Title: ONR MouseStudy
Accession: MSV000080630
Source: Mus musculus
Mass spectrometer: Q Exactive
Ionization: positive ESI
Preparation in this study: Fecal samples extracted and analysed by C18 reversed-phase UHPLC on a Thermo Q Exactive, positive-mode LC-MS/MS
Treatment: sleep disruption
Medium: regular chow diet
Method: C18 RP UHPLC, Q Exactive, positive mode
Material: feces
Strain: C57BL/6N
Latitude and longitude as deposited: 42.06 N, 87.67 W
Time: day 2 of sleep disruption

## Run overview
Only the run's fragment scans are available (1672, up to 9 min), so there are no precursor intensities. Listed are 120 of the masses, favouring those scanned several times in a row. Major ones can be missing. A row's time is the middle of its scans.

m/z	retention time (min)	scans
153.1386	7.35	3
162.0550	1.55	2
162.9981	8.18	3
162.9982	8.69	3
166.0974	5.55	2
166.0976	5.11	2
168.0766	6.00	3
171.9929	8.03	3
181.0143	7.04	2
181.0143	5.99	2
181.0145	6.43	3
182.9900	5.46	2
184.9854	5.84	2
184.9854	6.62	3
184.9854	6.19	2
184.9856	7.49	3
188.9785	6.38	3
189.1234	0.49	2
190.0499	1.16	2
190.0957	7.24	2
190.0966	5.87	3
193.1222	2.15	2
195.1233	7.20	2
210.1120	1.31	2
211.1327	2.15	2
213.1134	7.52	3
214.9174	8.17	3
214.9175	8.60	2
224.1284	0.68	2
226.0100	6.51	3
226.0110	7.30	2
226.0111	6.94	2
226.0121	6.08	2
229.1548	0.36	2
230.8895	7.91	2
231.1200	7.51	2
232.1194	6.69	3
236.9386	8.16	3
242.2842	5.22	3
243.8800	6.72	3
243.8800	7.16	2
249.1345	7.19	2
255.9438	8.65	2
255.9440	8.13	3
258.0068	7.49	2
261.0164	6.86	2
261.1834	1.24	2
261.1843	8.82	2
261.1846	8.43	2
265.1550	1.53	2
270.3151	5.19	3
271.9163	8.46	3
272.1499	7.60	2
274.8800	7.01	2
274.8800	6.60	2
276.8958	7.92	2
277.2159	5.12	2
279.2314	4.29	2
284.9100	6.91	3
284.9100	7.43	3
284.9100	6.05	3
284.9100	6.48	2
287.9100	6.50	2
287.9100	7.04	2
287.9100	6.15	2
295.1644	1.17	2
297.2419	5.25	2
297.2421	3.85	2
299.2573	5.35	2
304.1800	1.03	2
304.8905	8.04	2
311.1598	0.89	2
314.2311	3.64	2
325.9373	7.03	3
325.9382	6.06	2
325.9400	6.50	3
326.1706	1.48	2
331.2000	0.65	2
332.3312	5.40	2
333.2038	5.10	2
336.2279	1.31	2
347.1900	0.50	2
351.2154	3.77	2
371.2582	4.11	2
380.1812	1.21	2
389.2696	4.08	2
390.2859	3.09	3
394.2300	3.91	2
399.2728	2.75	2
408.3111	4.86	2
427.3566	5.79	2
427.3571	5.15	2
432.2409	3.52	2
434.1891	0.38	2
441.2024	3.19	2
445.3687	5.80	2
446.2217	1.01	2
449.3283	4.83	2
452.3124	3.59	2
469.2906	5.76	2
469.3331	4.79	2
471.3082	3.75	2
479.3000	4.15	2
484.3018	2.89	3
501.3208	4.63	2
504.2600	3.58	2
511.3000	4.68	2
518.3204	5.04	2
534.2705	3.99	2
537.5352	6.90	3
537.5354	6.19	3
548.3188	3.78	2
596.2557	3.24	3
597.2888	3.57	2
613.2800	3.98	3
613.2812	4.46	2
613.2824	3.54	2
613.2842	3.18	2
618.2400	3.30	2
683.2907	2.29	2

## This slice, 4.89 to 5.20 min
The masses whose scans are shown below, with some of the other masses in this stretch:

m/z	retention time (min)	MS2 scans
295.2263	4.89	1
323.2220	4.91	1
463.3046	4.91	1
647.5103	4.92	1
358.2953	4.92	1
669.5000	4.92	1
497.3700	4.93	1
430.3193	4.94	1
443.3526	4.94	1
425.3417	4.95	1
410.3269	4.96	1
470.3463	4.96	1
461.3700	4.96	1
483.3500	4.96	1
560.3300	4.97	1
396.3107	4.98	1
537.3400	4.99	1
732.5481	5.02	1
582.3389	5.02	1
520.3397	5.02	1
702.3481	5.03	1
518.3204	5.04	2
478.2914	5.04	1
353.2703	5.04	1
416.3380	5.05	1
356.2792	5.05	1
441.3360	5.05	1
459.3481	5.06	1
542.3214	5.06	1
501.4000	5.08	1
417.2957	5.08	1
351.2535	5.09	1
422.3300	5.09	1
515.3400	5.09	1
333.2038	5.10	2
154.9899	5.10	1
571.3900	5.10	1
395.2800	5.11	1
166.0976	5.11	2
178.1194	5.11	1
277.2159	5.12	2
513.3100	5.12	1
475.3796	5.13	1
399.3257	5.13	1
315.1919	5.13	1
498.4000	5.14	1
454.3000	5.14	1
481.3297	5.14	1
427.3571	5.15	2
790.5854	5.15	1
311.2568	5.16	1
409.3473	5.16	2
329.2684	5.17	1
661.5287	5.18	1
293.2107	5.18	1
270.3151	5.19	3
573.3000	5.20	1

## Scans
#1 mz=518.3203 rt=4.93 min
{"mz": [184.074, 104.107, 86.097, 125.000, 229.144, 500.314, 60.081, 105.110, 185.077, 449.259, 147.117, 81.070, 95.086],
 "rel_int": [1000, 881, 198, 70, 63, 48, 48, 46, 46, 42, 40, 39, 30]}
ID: Ion C26H49NO7P+, likely [M+H]+ of C26H48NO7P; structure open. Confidence 0.88. Class: Glycerophospholipids.
Assigned peaks:
60.081 = C3H10N+
86.097 = C5H12N+
104.107 = C5H14NO+
125.000 = C2H6O4P+
184.074 = C5H15NO4P+
229.144 = C12H21O4+
500.314 = C26H47NO6P+

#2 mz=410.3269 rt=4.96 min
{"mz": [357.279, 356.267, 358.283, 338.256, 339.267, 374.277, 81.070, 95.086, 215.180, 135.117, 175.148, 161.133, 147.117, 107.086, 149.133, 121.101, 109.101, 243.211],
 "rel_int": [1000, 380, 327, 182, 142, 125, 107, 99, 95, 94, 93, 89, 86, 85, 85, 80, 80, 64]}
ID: Likely Deoxycholic acid, CC(CCC(=O)O)C1CCC2C3CCC4CC(O)CCC4(C)C3CC(O)C12C or a close isomer (C24H40O4, [M+NH4]+). Confidence 0.83. Class: Steroids and steroid derivatives.
Assigned peaks:
81.070 = C6H9+
95.086 = C7H11+
107.086 = C8H11+
109.101 = C8H13+
121.101 = C9H13+
135.117 = C10H15+
147.117 = C11H15+
149.133 = C11H17+
161.133 = C12H17+
175.148 = C13H19+
215.180 = C16H23+
339.267 = C24H35O+
357.279 = C24H37O2+
Structure candidates for C24H40O4 [M+NH4]+, most likely first:
Deoxycholic acid, CC(CCC(=O)O)C1CCC2C3CCC4CC(O)CCC4(C)C3CC(O)C12C (40%)
Hyodeoxycholic acid, CC(CCC(=O)O)C1CCC2C3CC(O)C4CC(O)CCC4(C)C3CCC12C (8%)
ChenoDeoxyCholic acid, CC(CCC(=O)O)C1CCC2C3C(O)CC4CC(O)CCC4(C)C3CCC12C (8%)
CC(CCC(=O)O)C1CCC2C3CCC4CC(O)CCC4(C)C3C(O)CC12C (4%)
11beta,12beta-Dihydroxy-5beta-cholan-24-oic Acid, CC(CCC(=O)O)C1CCC2C3CCC4CCCCC4(C)C3C(O)C(O)C12C (4%)
not listed (36%)

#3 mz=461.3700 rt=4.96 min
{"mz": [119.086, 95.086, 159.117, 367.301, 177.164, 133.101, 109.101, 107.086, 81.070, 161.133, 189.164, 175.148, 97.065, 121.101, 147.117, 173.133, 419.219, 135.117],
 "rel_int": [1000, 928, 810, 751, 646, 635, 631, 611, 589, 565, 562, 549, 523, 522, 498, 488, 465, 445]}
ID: Small ions: 173.133 C13H17+, 161.133 C12H17+, 159.117 C12H15+, 147.117 C11H15+, 135.117 C10H15+, 133.101 C10H13+, 121.101 C9H13+, 119.086 C9H11+, 109.101 C8H13+, 107.086 C8H11+, 95.086 C7H11+, 81.070 C6H9+.

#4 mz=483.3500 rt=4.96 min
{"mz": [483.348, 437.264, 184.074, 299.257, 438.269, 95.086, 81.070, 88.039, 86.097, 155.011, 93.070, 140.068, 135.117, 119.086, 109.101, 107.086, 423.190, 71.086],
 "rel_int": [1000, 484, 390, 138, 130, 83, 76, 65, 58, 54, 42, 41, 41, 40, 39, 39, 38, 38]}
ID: Small ions: 135.117 C10H15+, 119.086 C9H11+, 109.101 C8H13+, 107.086 C8H11+, 95.086 C7H11+, 93.070 C7H9+, 88.039 C3H6NO2+, 86.097 C5H12N+, 81.070 C6H9+, 71.086 C5H11+.

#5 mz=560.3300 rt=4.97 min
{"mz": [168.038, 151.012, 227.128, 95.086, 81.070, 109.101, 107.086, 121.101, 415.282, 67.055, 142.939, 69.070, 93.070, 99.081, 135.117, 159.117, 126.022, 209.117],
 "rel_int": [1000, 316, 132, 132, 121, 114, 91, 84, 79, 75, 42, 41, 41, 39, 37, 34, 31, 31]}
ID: Small ions: 121.101 C9H13+, 109.101 C8H13+, 107.086 C8H11+, 95.086 C7H11+, 81.070 C6H9+, 67.055 C5H7+.

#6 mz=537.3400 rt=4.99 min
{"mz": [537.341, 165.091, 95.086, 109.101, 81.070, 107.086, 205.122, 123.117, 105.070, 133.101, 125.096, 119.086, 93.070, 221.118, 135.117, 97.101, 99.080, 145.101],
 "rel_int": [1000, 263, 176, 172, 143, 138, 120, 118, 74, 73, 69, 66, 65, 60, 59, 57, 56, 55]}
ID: Small ions: 145.101 C11H13+, 135.117 C10H15+, 133.101 C10H13+, 123.117 C9H15+, 119.086 C9H11+, 109.101 C8H13+, 107.086 C8H11+, 105.070 C8H9+, 97.101 C7H13+, 95.086 C7H11+, 93.070 C7H9+, 81.070 C6H9+.

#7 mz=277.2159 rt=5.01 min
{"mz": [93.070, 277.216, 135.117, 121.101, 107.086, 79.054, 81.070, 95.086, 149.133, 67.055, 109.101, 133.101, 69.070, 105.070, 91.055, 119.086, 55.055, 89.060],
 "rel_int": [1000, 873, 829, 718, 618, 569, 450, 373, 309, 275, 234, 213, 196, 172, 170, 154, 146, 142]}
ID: The ion is C18H29O2+. Confidence 1.00. Class: Fatty Acyls.
Assigned peaks:
55.055 = C4H7+
67.055 = C5H7+
69.070 = C5H9+
79.054 = C6H7+
81.070 = C6H9+
91.055 = C7H7+
93.070 = C7H9+
95.086 = C7H11+
105.070 = C8H9+
107.086 = C8H11+
109.101 = C8H13+
119.086 = C9H11+
121.101 = C9H13+
133.101 = C10H13+
135.117 = C10H15+
149.133 = C11H17+
277.216 = precursor

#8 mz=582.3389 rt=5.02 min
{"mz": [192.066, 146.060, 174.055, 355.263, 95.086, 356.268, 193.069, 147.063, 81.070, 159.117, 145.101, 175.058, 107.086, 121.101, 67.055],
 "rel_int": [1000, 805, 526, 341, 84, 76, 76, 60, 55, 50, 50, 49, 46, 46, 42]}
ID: Ion C34H48NO7+, likely [M+H]+ of C34H47NO7; structure open. Confidence 0.84. Class: Steroids and steroid derivatives. A better scan would help confirm this.
Assigned peaks:
67.055 = C5H7+
81.070 = C6H9+
95.086 = C7H11+
107.086 = C8H11+
121.101 = C9H13+
145.101 = C11H13+
146.060 = C9H8NO+
159.117 = C12H15+
174.055 = C10H8NO2+
192.066 = C10H10NO3+
355.263 = C24H35O2+
Structure candidates for C34H47NO7 [M+H]+, most likely first:
CC(CCC(=O)O)C1CCC2C3C(O)CC4CC(OC(=O)CC5C(=O)Nc6ccccc65)CCC4(C)C3CC(O)C12C (in silico) (13%)
not listed (87%)

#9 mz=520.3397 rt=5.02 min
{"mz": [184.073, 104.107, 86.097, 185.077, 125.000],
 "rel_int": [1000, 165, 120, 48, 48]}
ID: Level 3: LPC 18:2 | C26H50NO7P | [M+H]+.
Assigned peaks:
86.097 = C5H12N+
104.107 = C5H14NO+
125.000 = C2H6O4P+
184.073 = C5H15NO4P+

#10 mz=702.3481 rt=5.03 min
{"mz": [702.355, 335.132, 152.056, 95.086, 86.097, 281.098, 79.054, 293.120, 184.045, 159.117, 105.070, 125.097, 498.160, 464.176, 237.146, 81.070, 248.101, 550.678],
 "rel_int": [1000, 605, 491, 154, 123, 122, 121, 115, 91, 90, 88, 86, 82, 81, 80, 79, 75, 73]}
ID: Small ions: 159.117 C12H15+, 125.097 C8H13O+, 105.070 C8H9+, 95.086 C7H11+, 86.097 C5H12N+, 81.070 C6H9+, 79.054 C6H7+. Often a marker: 86.097 (leucine or isoleucine immonium); isomers are possible.

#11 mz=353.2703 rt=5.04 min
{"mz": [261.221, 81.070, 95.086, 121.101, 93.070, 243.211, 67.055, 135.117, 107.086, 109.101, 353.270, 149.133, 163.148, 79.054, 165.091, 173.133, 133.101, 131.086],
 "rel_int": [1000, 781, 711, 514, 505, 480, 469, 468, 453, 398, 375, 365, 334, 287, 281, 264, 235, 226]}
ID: Tentatively the lipid MG 18:3 (C21H36O4, [M+H]+). Confidence 0.57.
Assigned peaks:
67.055 = C5H7+
79.054 = C6H7+
81.070 = C6H9+
93.070 = C7H9+
95.086 = C7H11+
107.086 = C8H11+
109.101 = C8H13+
121.101 = C9H13+
131.086 = C10H11+
133.101 = C10H13+
135.117 = C10H15+
149.133 = C11H17+
163.148 = C12H19+
165.091 = C10H13O2+
173.133 = C13H17+
243.211 = C18H27+
261.221 = C18H29O+
353.270 = precursor

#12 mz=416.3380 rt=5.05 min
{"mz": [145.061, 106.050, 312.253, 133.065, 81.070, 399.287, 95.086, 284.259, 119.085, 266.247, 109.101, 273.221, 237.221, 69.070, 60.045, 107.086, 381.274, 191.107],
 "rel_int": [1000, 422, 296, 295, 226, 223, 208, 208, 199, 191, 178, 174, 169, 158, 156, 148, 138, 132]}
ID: Small ions: 119.085 C9H11+, 109.101 C8H13+, 107.086 C8H11+, 106.050 C3H8NO3+, 95.086 C7H11+, 81.070 C6H9+, 69.070 C5H9+, 60.045 C2H6NO+.

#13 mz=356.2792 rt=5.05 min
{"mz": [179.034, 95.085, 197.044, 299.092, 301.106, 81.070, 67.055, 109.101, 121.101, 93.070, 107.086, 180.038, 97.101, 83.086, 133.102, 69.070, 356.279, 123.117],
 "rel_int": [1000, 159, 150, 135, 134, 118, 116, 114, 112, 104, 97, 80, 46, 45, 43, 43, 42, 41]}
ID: Tentative composition C20H38NO4+.

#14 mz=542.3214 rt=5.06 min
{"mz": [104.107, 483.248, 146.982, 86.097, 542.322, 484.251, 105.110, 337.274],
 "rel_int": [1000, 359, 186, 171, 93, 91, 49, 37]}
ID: Appears at about the same time as scan 9, and together they fit one molecule, C26H50NO7P, as [M+H]+ there and [M+Na]+ here. So this ion is probably C26H50NNaO7P+.
Assigned peaks:
86.097 = C5H12N+
104.107 = C5H14NO+
146.982 = C2H5NaO4P+
483.248 = C23H41NaO7P+
542.322 = precursor

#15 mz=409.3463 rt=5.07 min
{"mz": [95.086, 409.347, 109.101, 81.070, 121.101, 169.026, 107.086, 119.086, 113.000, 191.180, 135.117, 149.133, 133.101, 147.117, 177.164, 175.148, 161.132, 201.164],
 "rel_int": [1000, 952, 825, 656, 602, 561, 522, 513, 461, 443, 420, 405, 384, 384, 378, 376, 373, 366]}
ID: Small ions: 161.132 C12H17+, 149.133 C11H17+, 147.117 C11H15+, 135.117 C10H15+, 133.101 C10H13+, 121.101 C9H13+, 119.086 C9H11+, 109.101 C8H13+, 107.086 C8H11+, 95.086 C7H11+, 81.070 C6H9+.

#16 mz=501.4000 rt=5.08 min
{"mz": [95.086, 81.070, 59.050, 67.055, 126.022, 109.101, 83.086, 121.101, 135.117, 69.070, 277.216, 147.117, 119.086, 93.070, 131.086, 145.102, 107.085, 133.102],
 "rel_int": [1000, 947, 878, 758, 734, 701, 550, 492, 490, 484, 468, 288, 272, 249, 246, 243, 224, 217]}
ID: Small ions: 147.117 C11H15+, 145.102 C11H13+, 135.117 C10H15+, 133.102 C10H13+, 131.086 C10H11+, 121.101 C9H13+, 119.086 C9H11+, 109.101 C8H13+, 95.086 C7H11+, 93.070 C7H9+, 83.086 C6H11+, 81.070 C6H9+, 69.070 C5H9+, 67.055 C5H7+, 59.050 C3H7O+.

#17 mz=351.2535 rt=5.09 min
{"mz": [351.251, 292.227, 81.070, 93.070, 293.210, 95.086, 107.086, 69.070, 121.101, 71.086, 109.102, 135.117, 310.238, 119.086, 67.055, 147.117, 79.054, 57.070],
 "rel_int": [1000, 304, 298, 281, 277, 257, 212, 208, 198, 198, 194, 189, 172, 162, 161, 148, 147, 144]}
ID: Ion C21H35O4+, likely [M+H]+ of C21H34O4; structure open. Confidence 0.77.
Assigned peaks:
57.070 = C4H9+
67.055 = C5H7+
69.070 = C5H9+
71.086 = C5H11+
79.054 = C6H7+
81.070 = C6H9+
93.070 = C7H9+
95.086 = C7H11+
107.086 = C8H11+
109.102 = C8H13+
119.086 = C9H11+
121.101 = C9H13+
135.117 = C10H15+
147.117 = C11H15+
293.210 = C18H29O3+
351.251 = precursor

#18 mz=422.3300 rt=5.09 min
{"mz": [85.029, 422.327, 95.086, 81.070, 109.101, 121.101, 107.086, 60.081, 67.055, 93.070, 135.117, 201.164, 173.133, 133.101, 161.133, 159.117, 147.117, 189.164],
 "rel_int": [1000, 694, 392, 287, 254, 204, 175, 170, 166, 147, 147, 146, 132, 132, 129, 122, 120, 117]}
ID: Tentative composition C25H44NO4+. Confidence 0.90. Class: Fatty Acyls. A better scan would help confirm this.
Assigned peaks:
60.081 = C3H10N+
67.055 = C5H7+
81.070 = C6H9+
85.029 = C4H5O2+
93.070 = C7H9+
95.086 = C7H11+
107.086 = C8H11+
109.101 = C8H13+
121.101 = C9H13+
133.101 = C10H13+
135.117 = C10H15+
147.117 = C11H15+
159.117 = C12H15+
161.133 = C12H17+
173.133 = C13H17+
189.164 = C14H21+
201.164 = C15H21+
422.327 = precursor

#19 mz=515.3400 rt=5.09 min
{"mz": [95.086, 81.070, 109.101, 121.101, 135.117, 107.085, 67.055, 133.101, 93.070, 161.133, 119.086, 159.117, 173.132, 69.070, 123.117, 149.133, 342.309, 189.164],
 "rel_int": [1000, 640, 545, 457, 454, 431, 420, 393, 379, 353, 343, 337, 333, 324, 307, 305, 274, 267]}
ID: Small ions: 161.133 C12H17+, 159.117 C12H15+, 149.133 C11H17+, 135.117 C10H15+, 133.101 C10H13+, 123.117 C9H15+, 121.101 C9H13+, 119.086 C9H11+, 109.101 C8H13+, 107.085 C8H11+, 95.086 C7H11+, 93.070 C7H9+, 81.070 C6H9+, 69.070 C5H9+, 67.055 C5H7+. Candidate ion formulas, none certain: C31H47O6+, score 0.17.

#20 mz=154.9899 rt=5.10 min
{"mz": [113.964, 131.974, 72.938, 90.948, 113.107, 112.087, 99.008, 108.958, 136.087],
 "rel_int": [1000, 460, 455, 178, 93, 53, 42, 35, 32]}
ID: Reads as inorganic or metal-containing ion. Confidence 0.80.

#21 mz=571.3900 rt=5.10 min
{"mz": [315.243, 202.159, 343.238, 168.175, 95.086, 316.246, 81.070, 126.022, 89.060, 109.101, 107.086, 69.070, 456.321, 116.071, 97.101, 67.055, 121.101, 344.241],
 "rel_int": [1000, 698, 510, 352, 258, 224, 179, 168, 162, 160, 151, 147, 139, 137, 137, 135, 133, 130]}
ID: Small ions: 168.175 C11H22N+, 121.101 C9H13+, 116.071 C5H10NO2+, 109.101 C8H13+, 107.086 C8H11+, 97.101 C7H13+, 95.086 C7H11+, 89.060 C4H9O2+, 81.070 C6H9+, 69.070 C5H9+, 67.055 C5H7+. Often a marker: 89.060 (polyethylene glycol unit); isomers are possible.

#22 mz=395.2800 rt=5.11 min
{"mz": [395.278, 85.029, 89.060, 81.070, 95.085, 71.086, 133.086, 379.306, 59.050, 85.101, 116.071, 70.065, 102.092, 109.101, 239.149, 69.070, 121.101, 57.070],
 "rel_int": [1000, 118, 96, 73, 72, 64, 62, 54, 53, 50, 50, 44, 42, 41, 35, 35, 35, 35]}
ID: Small ions: 121.101 C9H13+, 116.071 C5H10NO2+, 109.101 C8H13+, 95.085 C7H11+, 89.060 C4H9O2+, 85.101 C6H13+, 85.029 C4H5O2+, 81.070 C6H9+, 71.086 C5H11+, 70.065 C4H8N+, 69.070 C5H9+, 59.050 C3H7O+, 57.070 C4H9+. Often a marker: 89.060 (polyethylene glycol unit), 70.065 (proline immonium); isomers are possible.

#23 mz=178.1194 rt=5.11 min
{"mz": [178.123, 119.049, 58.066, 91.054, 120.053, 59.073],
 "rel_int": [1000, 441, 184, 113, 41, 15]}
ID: Small ions: 58.066 C3H8N+.

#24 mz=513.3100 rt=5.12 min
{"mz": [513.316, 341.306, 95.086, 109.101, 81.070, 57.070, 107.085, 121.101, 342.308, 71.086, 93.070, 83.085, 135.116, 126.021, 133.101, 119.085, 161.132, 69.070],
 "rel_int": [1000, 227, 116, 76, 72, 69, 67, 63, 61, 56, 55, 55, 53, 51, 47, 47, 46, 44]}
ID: Small ions: 161.132 C12H17+, 133.101 C10H13+, 121.101 C9H13+, 119.085 C9H11+, 109.101 C8H13+, 107.085 C8H11+, 95.086 C7H11+, 93.070 C7H9+, 83.085 C6H11+, 81.070 C6H9+, 71.086 C5H11+, 69.070 C5H9+, 57.070 C4H9+.

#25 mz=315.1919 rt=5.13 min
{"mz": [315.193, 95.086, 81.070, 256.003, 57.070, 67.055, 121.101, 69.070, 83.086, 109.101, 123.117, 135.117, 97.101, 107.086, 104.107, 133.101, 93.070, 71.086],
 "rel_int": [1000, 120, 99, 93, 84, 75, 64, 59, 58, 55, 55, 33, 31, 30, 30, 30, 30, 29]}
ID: Tentative composition C18H28NaO3+. This ion alone may not settle the call. Confidence 0.82.
Assigned peaks:
57.070 = C4H9+
67.055 = C5H7+
69.070 = C5H9+
71.086 = C5H11+
81.070 = C6H9+
83.086 = C6H11+
93.070 = C7H9+
95.086 = C7H11+
97.101 = C7H13+
107.086 = C8H11+
109.101 = C8H13+
121.101 = C9H13+
123.117 = C9H15+
133.101 = C10H13+
135.117 = C10H15+
315.193 = precursor

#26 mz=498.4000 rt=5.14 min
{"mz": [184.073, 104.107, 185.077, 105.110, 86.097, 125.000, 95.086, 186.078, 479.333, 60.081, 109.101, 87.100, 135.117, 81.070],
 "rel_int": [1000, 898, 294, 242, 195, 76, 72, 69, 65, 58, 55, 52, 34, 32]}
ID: Small ions: 109.101 C8H13+, 104.107 C5H14NO+, 95.086 C7H11+, 86.097 C5H12N+, 60.081 C3H10N+. Often a marker: 104.107 (choline); isomers are possible.

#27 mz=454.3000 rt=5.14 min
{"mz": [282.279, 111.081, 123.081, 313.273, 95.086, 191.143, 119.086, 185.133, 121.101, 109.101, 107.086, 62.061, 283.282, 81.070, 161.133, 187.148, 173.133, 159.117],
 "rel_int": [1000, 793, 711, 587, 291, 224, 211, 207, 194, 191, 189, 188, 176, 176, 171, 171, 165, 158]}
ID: Small ions: 173.133 C13H17+, 161.133 C12H17+, 159.117 C12H15+, 121.101 C9H13+, 119.086 C9H11+, 109.101 C8H13+, 107.086 C8H11+, 95.086 C7H11+, 81.070 C6H9+, 62.061 C2H8NO+. Candidate ion formulas, none certain: C21H44NO9+, score 0.38.

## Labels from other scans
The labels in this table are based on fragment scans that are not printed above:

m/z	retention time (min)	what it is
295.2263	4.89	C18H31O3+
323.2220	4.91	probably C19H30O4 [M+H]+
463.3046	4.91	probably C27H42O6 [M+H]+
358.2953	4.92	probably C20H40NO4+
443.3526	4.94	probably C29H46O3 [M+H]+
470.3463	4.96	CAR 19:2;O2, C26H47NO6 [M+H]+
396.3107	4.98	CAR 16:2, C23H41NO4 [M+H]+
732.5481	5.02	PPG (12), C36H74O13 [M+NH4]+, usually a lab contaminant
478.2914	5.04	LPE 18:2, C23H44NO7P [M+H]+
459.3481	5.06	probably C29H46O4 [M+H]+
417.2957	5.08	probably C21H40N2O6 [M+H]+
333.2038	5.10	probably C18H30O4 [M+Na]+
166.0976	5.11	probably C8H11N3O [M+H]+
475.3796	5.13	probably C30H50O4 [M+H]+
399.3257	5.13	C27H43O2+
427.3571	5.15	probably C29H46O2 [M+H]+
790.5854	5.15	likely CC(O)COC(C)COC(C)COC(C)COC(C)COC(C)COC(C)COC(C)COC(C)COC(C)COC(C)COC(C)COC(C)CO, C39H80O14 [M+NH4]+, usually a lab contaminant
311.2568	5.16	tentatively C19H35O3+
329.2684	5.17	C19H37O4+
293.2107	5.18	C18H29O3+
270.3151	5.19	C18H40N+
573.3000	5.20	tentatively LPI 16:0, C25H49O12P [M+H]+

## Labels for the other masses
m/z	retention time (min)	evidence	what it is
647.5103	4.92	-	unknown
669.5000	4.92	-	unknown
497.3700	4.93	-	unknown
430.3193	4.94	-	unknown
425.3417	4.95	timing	probably [M+H-H2O]+ of the molecule that gives 443.3526 (C29H46O3)
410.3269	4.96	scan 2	likely Deoxycholic acid or an isomer, C24H40O4 [M+NH4]+
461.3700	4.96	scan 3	unknown
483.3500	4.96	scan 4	unknown
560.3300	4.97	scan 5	unknown
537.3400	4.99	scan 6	unknown
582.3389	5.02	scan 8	probably C34H47NO7 [M+H]+
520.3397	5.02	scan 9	LPC 18:2, C26H50NO7P [M+H]+
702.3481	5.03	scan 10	unknown
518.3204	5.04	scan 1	probably C26H48NO7P [M+H]+
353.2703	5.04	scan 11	tentatively MG 18:3, C21H36O4 [M+H]+
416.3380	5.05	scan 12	unknown
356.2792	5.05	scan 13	tentatively C20H38NO4+
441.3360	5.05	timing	probably [M+H-H2O]+ of the molecule that gives 459.3481 (C29H46O4)
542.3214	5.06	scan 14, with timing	probably [M+Na]+ of the molecule that gives 520.3397 (LPC 18:2)
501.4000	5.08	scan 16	unknown
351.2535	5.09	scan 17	probably C21H34O4 [M+H]+
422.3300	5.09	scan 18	tentatively C25H44NO4+
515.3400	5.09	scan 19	unknown
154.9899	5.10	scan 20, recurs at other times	probably an inorganic or metal-containing ion (perhaps background, or a peak's tail)
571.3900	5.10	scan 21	unknown
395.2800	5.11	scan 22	unknown
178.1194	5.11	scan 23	unknown
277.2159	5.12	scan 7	C18H29O2+
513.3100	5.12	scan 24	unknown
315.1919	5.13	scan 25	tentatively C18H28NaO3+
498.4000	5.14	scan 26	unknown
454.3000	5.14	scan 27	unknown
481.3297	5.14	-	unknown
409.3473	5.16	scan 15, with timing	probably [M+H-H2O]+ of the molecule that gives 427.3571 (C29H46O2)
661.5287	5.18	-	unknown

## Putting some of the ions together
- At 4.94 min, 2 masses probably come from one molecule, C29H46O3: 443.3526 [M+H]+ and 425.3417 [M+H-H2O]+.
- At 5.02 min, 2 masses probably come from one molecule, LPC 18:2 (C26H50NO7P): 520.3397 [M+H]+ and 542.3214 [M+Na]+.
- At 5.06 min, 2 masses probably come from one molecule, C29H46O4: 459.3481 [M+H]+ and 441.3360 [M+H-H2O]+.
- At 5.15 min, 2 masses probably come from one molecule, C29H46O2: 427.3571 [M+H]+ and 409.3473 [M+H-H2O]+.